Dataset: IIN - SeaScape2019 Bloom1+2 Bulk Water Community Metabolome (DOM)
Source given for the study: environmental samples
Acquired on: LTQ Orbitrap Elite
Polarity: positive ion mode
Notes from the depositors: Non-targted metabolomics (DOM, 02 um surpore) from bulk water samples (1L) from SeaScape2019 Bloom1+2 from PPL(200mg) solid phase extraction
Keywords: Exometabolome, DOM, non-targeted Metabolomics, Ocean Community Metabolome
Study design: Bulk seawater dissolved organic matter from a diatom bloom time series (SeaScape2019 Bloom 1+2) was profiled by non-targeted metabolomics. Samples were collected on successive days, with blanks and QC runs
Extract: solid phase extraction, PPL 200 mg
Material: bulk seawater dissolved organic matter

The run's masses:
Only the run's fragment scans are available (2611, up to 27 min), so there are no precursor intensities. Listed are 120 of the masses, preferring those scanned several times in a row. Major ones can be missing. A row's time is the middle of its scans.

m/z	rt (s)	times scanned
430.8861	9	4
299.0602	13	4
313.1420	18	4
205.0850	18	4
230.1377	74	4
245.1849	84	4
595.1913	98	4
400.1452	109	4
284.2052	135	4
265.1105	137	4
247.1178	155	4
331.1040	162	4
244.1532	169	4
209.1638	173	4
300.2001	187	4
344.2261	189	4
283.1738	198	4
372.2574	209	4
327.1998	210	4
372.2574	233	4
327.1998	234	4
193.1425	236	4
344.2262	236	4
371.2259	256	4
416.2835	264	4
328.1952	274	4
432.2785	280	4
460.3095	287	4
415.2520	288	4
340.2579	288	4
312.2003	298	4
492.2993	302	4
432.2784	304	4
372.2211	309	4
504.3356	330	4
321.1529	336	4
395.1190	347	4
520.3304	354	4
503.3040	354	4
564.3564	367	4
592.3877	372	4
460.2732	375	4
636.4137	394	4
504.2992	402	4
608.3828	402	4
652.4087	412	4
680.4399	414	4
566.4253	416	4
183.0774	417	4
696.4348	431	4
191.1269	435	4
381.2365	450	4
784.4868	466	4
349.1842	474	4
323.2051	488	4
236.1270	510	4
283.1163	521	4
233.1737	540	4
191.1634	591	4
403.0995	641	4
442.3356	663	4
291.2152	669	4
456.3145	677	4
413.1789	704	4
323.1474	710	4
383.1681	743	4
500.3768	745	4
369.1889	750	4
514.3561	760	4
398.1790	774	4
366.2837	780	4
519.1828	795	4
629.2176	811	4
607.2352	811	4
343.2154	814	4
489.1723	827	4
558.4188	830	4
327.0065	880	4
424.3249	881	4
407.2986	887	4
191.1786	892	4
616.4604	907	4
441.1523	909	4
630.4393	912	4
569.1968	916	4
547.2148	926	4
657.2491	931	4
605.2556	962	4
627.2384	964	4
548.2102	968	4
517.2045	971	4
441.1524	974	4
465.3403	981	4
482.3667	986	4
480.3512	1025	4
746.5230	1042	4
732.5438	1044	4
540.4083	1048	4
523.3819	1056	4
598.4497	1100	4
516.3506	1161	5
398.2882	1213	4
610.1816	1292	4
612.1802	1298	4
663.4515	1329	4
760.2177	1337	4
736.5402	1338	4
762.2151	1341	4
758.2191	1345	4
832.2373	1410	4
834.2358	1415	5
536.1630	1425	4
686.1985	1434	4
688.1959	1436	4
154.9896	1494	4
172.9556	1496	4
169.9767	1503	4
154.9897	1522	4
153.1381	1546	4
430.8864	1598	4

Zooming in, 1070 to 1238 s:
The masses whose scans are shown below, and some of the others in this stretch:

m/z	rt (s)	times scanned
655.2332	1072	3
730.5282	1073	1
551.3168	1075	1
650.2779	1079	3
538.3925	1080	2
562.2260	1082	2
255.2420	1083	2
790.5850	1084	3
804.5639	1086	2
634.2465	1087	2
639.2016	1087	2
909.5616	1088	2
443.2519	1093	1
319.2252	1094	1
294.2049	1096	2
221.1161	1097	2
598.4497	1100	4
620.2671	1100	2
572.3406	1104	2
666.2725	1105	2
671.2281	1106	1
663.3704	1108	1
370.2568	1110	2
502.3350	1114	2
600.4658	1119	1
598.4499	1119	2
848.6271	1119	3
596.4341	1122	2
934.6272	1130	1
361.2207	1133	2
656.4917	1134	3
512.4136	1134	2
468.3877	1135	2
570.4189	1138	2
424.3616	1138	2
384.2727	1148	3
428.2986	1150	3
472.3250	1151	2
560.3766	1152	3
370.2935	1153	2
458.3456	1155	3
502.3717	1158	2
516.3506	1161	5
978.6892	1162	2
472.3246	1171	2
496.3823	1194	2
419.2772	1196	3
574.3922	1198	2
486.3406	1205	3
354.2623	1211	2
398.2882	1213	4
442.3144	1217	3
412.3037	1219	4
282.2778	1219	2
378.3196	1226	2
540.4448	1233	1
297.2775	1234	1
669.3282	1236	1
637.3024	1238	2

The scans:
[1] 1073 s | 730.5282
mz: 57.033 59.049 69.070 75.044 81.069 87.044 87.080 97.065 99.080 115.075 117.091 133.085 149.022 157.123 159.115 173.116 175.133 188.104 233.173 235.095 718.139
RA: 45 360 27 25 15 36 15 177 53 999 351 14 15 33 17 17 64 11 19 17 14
C36H76NO13+; most likely C36H72O13 as [M+NH4]+. No structure assigned.
Chance of each structure for C36H72O13 [M+NH4]+:
- 0.14 CC(O)COC(C)COC(C)COC(C)COC(C)COC(C)COC(C)COC(C)COC(C)COC(C)COC(C)COCC1CO1 (in silico)
- 0.86 not listed
Fragment ions:
- 57.033 = C3H5O+
- 59.049 = C3H7O+
- 97.065 = C6H9O+
- 99.080 = C6H11O+
- 115.075 = C6H11O2+
- 117.091 = C6H13O2+
- 175.133 = C9H19O3+

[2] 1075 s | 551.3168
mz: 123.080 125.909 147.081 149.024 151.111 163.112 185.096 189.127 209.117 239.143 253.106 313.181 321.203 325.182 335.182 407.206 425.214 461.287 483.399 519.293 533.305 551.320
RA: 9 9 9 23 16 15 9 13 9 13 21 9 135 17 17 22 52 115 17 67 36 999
Best ion formula, uncertain: C28H48NaO9+.
Fragment ions:
- 123.080 = C8H11O+
- 147.081 = C10H11O+
- 149.024 = C8H5O3+
- 151.111 = C10H15O+
- 163.112 = C11H15O+
- 185.096 = C13H13O+
- 189.127 = C13H17O+
- 209.117 = C12H17O3+
- 239.143 = C17H19O+
- 253.106 = C13H17O5+
- 321.203 = C17H30NaO4+
- 335.182 = C17H28NaO5+
- 425.214 = C20H34NaO8+
- 461.287 = C25H42NaO6+ (loss of C3H6O3)
- 519.293 = C27H44NaO8+ (loss of CH4O)
- 551.320 = C28H48NaO9+ (precursor)

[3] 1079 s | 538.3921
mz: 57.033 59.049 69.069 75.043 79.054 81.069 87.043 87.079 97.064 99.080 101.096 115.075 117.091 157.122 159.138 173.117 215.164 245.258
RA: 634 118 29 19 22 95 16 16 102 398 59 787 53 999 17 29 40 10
C27H56NO9+; most likely C27H52O9 as [M+NH4]+. No structure assigned.
Fragment ions:
- 57.033 = C3H5O+
- 59.049 = C3H7O+
- 81.069 = C6H9+
- 97.064 = C6H9O+
- 99.080 = C6H11O+
- 101.096 = C6H13O+
- 115.075 = C6H11O2+
- 117.091 = C6H13O2+
- 157.122 = C9H17O2+
- 215.164 = C12H23O3+

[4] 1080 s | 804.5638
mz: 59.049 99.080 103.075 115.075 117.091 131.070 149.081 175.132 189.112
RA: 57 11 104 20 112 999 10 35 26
C39H82NO15+; most likely C39H78O15 as [M+NH4]+. No structure assigned.
Chance of each structure for C39H78O15 [M+NH4]+:
- 0.07 CC(O)COC(C)COC(C)COC(C)COC(C)COC(C)COC(C)COC(C)COC(C)COC(C)COC(C)COC(C)COC(C)C(=O)O (in silico)
- 0.06 CC(O)COC(C)COC(C)COC(C)COC(C)COC(C)COC(C)COC(C)COC(C)COC(C)COC(C)COC(C)COCCC(=O)O
- 0.87 not listed
Fragment ions:
- 59.049 = C3H7O+
- 103.075 = C5H11O2+
- 117.091 = C6H13O2+
- 131.070 = C6H11O3+

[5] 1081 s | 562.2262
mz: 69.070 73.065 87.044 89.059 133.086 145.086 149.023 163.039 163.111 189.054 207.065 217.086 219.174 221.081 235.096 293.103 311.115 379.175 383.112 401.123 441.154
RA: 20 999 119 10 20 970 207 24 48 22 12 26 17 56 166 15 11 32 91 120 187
C28H36NO11+; most likely C28H32O11 as [M+NH4]+. No structure assigned.
Fragment ions:
- 73.065 = C4H9O+
- 87.044 = C4H7O2+
- 145.086 = C7H13O3+
- 149.023 = C8H5O3+
- 163.111 = C11H15O+
- 221.081 = C12H13O4+
- 235.096 = C13H15O4+
- 383.112 = C21H19O7+
- 401.123 = C21H21O8+
- 441.154 = C24H25O8+

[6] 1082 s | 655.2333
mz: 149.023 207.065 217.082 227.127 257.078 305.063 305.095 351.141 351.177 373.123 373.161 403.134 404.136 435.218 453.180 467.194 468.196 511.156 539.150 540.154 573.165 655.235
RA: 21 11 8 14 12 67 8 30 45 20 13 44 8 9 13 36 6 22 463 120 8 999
C32H40NaO13+; most likely C32H40O13 as [M+Na]+. No structure assigned.
Fragment ions:
- 149.023 = C8H5O3+
- 305.063 = C13H14NaO7+
- 351.141 = C16H24NaO7+
- 351.177 = C17H28NaO6+
- 511.156 = C25H28NaO10+
- 539.150 = C26H28NaO11+
- 655.235 = C32H40NaO13+ (precursor)

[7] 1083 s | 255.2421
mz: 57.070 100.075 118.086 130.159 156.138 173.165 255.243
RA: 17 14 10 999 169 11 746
C15H31N2O+; most likely C15H30N2O as [M+H]+. No structure assigned.
Chance of each structure for C15H30N2O [M+H]+:
- 0.32 1,1-dibutyl-3-cyclohexylurea, CCCCN(CCCC)C(=O)NC1CCCCC1
- 0.17 3-cyclohexyl-1,1-bis(2-methylpropyl)urea, CC(C)CN(CC(C)C)C(=O)NC1CCCCC1
- 0.51 not listed
Fragment ions:
- 130.159 = C8H20N+
- 156.138 = C9H18NO+ (loss of C6H13N)
- 255.243 = C15H31N2O+ (precursor)

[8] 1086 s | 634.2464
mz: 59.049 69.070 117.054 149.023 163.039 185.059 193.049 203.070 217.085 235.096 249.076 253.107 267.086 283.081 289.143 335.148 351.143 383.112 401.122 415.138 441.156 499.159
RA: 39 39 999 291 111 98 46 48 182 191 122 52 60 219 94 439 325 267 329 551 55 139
C31H40NO13+; most likely C31H36O13 as [M+NH4]+. No structure assigned.
Fragment ions:
- 117.054 = C5H9O3+
- 149.023 = C8H5O3+
- 163.039 = C9H7O3+
- 185.059 = C12H9O2+
- 193.049 = C10H9O4+
- 203.070 = C12H11O3+
- 217.085 = C13H13O3+
- 235.096 = C13H15O4+
- 249.076 = C13H13O5+
- 253.107 = C13H17O5+
- 267.086 = C13H15O6+
- 283.081 = C13H15O7+
- 289.143 = C17H21O4+
- 335.148 = C18H23O6+
- 351.143 = C18H23O7+
- 383.112 = C21H19O7+
- 401.122 = C21H21O8+
- 415.138 = C22H23O8+
- 499.159 = C26H27O10+

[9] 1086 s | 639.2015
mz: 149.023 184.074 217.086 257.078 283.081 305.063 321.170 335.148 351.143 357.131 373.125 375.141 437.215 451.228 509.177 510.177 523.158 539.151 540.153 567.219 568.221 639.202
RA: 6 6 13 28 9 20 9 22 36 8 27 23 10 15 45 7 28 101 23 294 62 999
Appears at about the same time as scan 8, and the two masses fit one molecule, C31H36O13, as [M+NH4]+ there and [M+Na]+ here. That would make the ion C31H36NaO13+.
Fragment ions:
- 217.086 = C13H13O3+
- 257.078 = C13H14NaO4+
- 305.063 = C13H14NaO7+
- 335.148 = C18H23O6+
- 351.143 = C18H23O7+
- 373.125 = C18H22NaO7+
- 375.141 = C18H24NaO7+
- 509.177 = C26H30NaO9+
- 523.158 = C28H27O10+
- 539.151 = C26H28NaO11+
- 567.219 = C29H36NaO10+ (loss of C2O3)
- 639.202 = C31H36NaO13+ (precursor)

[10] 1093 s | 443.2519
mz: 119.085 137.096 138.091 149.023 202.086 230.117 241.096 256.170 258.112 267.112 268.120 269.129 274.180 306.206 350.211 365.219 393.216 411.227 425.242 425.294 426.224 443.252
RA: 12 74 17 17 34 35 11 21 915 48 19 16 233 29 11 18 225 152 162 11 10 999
Composition C25H35N2O5+; not identified further.
Fragment ions:
- 137.096 = C9H13O+
- 258.112 = C15H16NO3+
- 267.112 = C16H15N2O2+
- 274.180 = C17H24NO2+
- 393.216 = C24H29N2O3+
- 411.227 = C24H31N2O4+ (loss of CH4O)
- 425.242 = C25H33N2O4+ (loss of H2O)
- 443.252 = C25H35N2O5+ (precursor)

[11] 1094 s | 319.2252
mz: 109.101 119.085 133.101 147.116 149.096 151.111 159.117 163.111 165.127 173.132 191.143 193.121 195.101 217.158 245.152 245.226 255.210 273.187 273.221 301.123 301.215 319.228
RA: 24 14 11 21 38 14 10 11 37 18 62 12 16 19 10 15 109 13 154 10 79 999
Formula C20H30O3, ion [M+H]+. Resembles Steviol (C=C1CC23CCC4C(C)(C(=O)O)CCCC4(C)C2CCC1(O)C3) but not peak for peak; possibly an isomer.
Fragment ions:
- 109.101 = C8H13+
- 119.085 = C9H11+
- 133.101 = C10H13+
- 147.116 = C11H15+
- 159.117 = C12H15+
- 163.111 = C11H15O+
- 165.127 = C11H17O+
- 173.132 = C13H17+
- 191.143 = C13H19O+
- 193.121 = C12H17O2+
- 255.210 = C19H27+ (loss of CH2O2 + H2O)
- 273.221 = C19H29O+ (loss of CH2O2)
- 301.215 = C20H29O2+ (loss of H2O)
- 319.228 = C20H31O3+ (precursor)

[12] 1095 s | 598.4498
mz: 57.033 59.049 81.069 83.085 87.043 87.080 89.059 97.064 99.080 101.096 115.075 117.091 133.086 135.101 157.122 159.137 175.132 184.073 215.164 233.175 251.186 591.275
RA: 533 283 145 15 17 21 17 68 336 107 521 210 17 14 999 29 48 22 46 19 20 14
C30H64NO10+; most likely C30H60O10 as [M+NH4]+. No structure assigned. Class: Organooxygen compounds.
Chance of each structure for C30H60O10 [M+NH4]+:
- 0.18 C=CCOCC(C)OCC(C)OCC(C)OCC(C)OCC(C)OCC(C)OCC(C)OCC(C)OCC(C)O (in silico)
- 0.05 C=CCOC(C)COC(C)COC(C)COC(C)COC(C)COC(C)COC(C)COC(C)COC(C)CO (in silico)
- 0.77 not listed
Fragment ions:
- 57.033 = C3H5O+
- 59.049 = C3H7O+
- 81.069 = C6H9+
- 97.064 = C6H9O+
- 99.080 = C6H11O+
- 101.096 = C6H13O+
- 115.075 = C6H11O2+
- 117.091 = C6H13O2+
- 157.122 = C9H17O2+
- 175.132 = C9H19O3+
- 215.164 = C12H23O3+

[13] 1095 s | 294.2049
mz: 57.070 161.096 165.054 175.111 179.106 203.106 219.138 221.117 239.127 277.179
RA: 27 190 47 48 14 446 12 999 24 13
Composition C17H28NO3+; not identified further. Class: Benzene and substituted derivatives.
Fragment ions:
- 161.096 = C11H13O+
- 165.054 = C9H9O3+
- 175.111 = C12H15O+
- 221.117 = C13H17O3+ (loss of C4H11N)

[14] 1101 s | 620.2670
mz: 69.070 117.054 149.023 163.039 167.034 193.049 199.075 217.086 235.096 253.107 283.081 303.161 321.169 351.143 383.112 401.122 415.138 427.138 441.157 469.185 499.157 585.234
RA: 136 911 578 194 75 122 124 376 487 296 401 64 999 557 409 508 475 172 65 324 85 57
C31H42NO12+; most likely C31H38O12 as [M+NH4]+. No structure assigned.
Fragment ions:
- 69.070 = C5H9+
- 117.054 = C5H9O3+
- 149.023 = C8H5O3+
- 163.039 = C9H7O3+
- 167.034 = C8H7O4+
- 193.049 = C10H9O4+
- 199.075 = C13H11O2+
- 217.086 = C13H13O3+
- 235.096 = C13H15O4+
- 253.107 = C13H17O5+
- 283.081 = C13H15O7+
- 321.169 = C18H25O5+
- 351.143 = C18H23O7+
- 383.112 = C21H19O7+
- 401.122 = C21H21O8+
- 415.138 = C22H23O8+
- 427.138 = C23H23O8+
- 469.185 = C26H29O8+

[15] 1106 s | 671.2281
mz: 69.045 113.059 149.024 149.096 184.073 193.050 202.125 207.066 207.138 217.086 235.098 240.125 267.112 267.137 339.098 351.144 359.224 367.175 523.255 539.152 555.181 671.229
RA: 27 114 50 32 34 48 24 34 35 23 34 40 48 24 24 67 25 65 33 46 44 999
Best ion formula, uncertain: C32H40NaO14+. This scan alone may not settle the call.
Fragment ions:
- 113.059 = C6H9O2+
- 149.024 = C8H5O3+
- 149.096 = C10H13O+
- 193.050 = C10H9O4+
- 207.066 = C11H11O4+
- 207.138 = C13H19O2+
- 217.086 = C13H13O3+
- 267.137 = C18H19O2+
- 339.098 = C21H16NaO3+
- 351.144 = C18H23O7+
- 367.175 = C19H27O7+
- 539.152 = C26H28NaO11+
- 555.181 = C27H32NaO11+
- 671.229 = C32H40NaO14+ (precursor)

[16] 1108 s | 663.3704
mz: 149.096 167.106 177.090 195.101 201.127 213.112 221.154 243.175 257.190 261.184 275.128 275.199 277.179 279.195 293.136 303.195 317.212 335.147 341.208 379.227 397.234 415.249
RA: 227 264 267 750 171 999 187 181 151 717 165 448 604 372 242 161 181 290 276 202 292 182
Best ion formula, uncertain: C36H55O11+.
Fragment ions:
- 149.096 = C10H13O+
- 167.106 = C10H15O2+
- 177.090 = C11H13O2+
- 195.101 = C11H15O3+
- 201.127 = C14H17O+
- 213.112 = C11H17O4+
- 221.154 = C14H21O2+
- 257.190 = C18H25O+
- 261.184 = C17H25O2+
- 275.128 = C16H19O4+
- 275.199 = C18H27O2+
- 277.179 = C17H25O3+
- 279.195 = C17H27O3+
- 303.195 = C19H27O3+
- 335.147 = C18H23O6+
- 379.227 = C25H31O3+

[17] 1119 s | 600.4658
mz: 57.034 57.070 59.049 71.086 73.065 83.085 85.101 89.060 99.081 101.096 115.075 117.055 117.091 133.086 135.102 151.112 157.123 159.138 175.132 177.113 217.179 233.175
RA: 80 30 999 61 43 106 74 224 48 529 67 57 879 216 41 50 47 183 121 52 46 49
C30H66NO10+; most likely C30H62O10 as [M+NH4]+. No structure assigned.
Fragment ions:
- 57.034 = C3H5O+
- 59.049 = C3H7O+
- 71.086 = C5H11+
- 73.065 = C4H9O+
- 83.085 = C6H11+
- 85.101 = C6H13+
- 89.060 = C4H9O2+
- 99.081 = C6H11O+
- 101.096 = C6H13O+
- 115.075 = C6H11O2+
- 117.055 = C5H9O3+
- 117.091 = C6H13O2+
- 133.086 = C6H13O3+
- 135.102 = C6H15O3+
- 151.112 = C10H15O+
- 157.123 = C9H17O2+
- 159.138 = C9H19O2+
- 175.132 = C9H19O3+
- 177.113 = C8H17O4+
- 217.179 = C12H25O3+
- 233.175 = C12H25O4+

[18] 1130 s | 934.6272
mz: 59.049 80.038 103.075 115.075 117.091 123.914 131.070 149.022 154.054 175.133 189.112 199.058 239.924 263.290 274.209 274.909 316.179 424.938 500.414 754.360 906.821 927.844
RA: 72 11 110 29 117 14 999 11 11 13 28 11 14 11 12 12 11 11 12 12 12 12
Low-mass fragments fit 131.070 C6H11O3+, 117.091 C6H13O2+, 103.075 C5H11O2+, 59.049 C3H7O+.

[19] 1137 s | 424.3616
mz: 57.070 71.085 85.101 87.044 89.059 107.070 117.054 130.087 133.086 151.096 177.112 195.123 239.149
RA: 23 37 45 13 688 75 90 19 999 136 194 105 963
Likely Laureth-5, CCCCCCCCCCCCOCCOCCOCCOCCOCCO or a close isomer (C22H46O6, [M+NH4]+). Class: Organooxygen compounds.
Chance of each structure for C22H46O6 [M+NH4]+:
- 0.48 Laureth-5, CCCCCCCCCCCCOCCOCCOCCOCCOCCO
- 0.17 CCCCCCCCCCC(C)OCCOCCOCCOCCOCCO
- 0.09 CCCCCCCCCC(CC)OCCOCCOCCOCCOCCO
- 0.04 CCCCCCCC(CCCC)OCCOCCOCCOCCOCCO
- 0.22 not listed
Fragment ions:
- 85.101 = C6H13+
- 107.070 = C4H11O3+
- 117.054 = C5H9O3+
- 151.096 = C6H15O4+
- 195.123 = C8H19O5+
- 239.149 = C10H23O6+

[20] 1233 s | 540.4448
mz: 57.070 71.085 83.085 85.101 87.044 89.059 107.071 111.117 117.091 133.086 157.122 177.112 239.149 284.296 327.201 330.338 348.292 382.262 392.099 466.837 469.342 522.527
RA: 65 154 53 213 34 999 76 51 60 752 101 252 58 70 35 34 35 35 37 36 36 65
[M+NH4]+ of C28H58O8; a weak lead is CCCCCCCCCCCCCCOCCOCCOCCOCCOCCOCCOCCO or something close to it.
Fragment ions:
- 57.070 = C4H9+
- 71.085 = C5H11+
- 83.085 = C6H11+
- 85.101 = C6H13+
- 107.071 = C4H11O3+
- 111.117 = C8H15+
- 117.091 = C6H13O2+
- 157.122 = C9H17O2+

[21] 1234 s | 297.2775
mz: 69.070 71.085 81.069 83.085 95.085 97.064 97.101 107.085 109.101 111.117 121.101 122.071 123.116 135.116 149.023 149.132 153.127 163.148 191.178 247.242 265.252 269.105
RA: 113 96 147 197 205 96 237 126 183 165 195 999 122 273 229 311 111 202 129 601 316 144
Composition C19H37O2+; not identified further.
Fragment ions:
- 69.070 = C5H9+
- 71.085 = C5H11+
- 81.069 = C6H9+
- 83.085 = C6H11+
- 95.085 = C7H11+
- 97.064 = C6H9O+
- 97.101 = C7H13+
- 107.085 = C8H11+
- 109.101 = C8H13+
- 111.117 = C8H15+
- 121.101 = C9H13+
- 123.116 = C9H15+
- 135.116 = C10H15+
- 149.132 = C11H17+
- 153.127 = C10H17O+
- 163.148 = C12H19+
- 247.242 = C18H31+
- 265.252 = C18H33O+ (loss of CH4O)

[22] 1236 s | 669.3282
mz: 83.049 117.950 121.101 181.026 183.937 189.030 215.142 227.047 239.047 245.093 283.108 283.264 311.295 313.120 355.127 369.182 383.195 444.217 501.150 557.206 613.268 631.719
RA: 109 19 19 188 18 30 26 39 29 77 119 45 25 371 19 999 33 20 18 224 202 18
Best ion formula, uncertain: C34H55O9P2+. The call may need more than this one scan.
Chance of each structure for C34H54O9P2 [M+H]+:
- 0.10 COP(=O)(OCC1(CO)COP(=O)(Oc2ccc(C(C)(C)C)cc2C(C)(C)C)OC1)Oc1ccc(C(C)(C)C)cc1C(C)(C)C (in silico)
- 0.90 not listed
Fragment ions:
- 83.049 = C5H7O+
- 181.026 = C5H10O5P+
- 245.093 = C11H18O4P+
- 283.108 = C14H20O4P+
- 313.120 = C15H22O5P+
- 369.182 = C19H30O5P+
- 557.206 = C26H39O9P2+
- 613.268 = C30H47O9P2+ (loss of C4H8)

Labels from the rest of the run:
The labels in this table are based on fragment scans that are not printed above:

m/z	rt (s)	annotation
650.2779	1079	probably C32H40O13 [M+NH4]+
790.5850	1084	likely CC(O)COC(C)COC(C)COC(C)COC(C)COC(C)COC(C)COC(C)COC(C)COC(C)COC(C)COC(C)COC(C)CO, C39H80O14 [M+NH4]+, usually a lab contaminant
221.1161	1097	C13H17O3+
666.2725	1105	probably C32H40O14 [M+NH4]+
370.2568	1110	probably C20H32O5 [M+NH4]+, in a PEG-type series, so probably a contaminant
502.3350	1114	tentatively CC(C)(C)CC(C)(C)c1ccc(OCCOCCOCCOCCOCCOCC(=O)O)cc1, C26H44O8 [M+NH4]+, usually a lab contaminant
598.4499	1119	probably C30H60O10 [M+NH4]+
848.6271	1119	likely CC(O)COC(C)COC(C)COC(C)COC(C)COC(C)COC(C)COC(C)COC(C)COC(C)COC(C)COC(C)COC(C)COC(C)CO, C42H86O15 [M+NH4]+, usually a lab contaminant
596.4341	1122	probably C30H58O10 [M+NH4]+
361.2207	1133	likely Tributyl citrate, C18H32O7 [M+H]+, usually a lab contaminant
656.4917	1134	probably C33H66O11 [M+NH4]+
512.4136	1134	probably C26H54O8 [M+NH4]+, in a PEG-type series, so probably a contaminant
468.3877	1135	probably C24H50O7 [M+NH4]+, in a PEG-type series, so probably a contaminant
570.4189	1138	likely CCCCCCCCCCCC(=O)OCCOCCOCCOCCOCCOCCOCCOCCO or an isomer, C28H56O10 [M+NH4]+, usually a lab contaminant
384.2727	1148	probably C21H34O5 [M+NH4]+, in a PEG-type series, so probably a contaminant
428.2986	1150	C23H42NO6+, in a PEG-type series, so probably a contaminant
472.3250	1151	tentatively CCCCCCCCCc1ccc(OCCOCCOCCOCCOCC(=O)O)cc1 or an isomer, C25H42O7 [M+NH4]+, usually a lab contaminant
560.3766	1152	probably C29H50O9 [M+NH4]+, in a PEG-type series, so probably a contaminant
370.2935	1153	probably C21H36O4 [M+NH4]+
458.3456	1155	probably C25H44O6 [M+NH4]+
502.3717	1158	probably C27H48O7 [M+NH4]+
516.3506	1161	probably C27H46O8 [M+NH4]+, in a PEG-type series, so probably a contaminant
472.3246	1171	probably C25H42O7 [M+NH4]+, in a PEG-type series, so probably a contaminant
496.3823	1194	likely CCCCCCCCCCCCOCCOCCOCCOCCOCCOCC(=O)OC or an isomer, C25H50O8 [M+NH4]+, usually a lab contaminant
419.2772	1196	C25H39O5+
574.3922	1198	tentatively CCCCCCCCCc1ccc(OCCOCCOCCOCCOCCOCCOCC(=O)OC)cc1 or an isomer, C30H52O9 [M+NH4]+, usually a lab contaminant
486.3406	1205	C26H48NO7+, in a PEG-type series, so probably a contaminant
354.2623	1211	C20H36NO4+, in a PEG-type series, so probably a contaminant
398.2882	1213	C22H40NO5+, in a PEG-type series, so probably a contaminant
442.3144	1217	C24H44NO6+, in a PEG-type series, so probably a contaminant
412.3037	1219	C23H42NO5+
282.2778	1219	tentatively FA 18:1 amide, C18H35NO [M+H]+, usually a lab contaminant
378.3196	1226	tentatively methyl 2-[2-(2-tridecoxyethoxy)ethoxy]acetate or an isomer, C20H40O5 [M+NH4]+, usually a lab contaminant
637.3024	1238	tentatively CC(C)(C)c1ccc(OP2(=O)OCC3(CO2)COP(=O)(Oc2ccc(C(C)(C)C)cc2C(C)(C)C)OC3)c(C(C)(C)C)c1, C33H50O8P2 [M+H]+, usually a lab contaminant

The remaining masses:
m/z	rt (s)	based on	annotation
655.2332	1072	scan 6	probably C32H40O13 [M+Na]+
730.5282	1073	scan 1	probably C36H72O13 [M+NH4]+
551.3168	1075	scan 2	tentatively C28H48NaO9+
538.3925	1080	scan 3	probably C27H52O9 [M+NH4]+
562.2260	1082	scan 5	probably C28H32O11 [M+NH4]+
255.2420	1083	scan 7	probably C15H30N2O [M+H]+
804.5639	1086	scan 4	probably C39H78O15 [M+NH4]+
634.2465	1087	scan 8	probably C31H36O13 [M+NH4]+
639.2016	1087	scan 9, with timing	probably [M+Na]+ of the molecule that gives 634.2465 (C31H36O13)
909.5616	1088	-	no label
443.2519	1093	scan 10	C25H35N2O5+
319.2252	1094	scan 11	tentatively Steviol or an isomer, C20H30O3 [M+H]+
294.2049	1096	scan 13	C17H28NO3+
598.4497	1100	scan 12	probably C30H60O10 [M+NH4]+
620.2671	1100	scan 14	probably C31H38O12 [M+NH4]+
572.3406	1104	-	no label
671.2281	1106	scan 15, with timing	probably [M+Na]+ of the molecule that gives 666.2725 (C32H40O14)
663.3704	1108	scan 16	tentatively C36H55O11+
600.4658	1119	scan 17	probably C30H62O10 [M+NH4]+, in a PEG-type series, so probably a contaminant
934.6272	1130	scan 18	no label
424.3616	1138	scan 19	likely Laureth-5 or an isomer, C22H46O6 [M+NH4]+, usually a lab contaminant
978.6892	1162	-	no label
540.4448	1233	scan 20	tentatively CCCCCCCCCCCCCCOCCOCCOCCOCCOCCOCCOCCO or an isomer, C28H58O8 [M+NH4]+, usually a lab contaminant
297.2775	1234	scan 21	C19H37O2+
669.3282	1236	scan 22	tentatively C34H55O9P2+

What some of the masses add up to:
- At 1087 s, 2 masses probably come from one molecule, C31H36O13: 634.2465 [M+NH4]+ and 639.2016 [M+Na]+.
- At 1105 s, 2 masses probably come from one molecule, C32H40O14: 666.2725 [M+NH4]+ and 671.2281 [M+Na]+.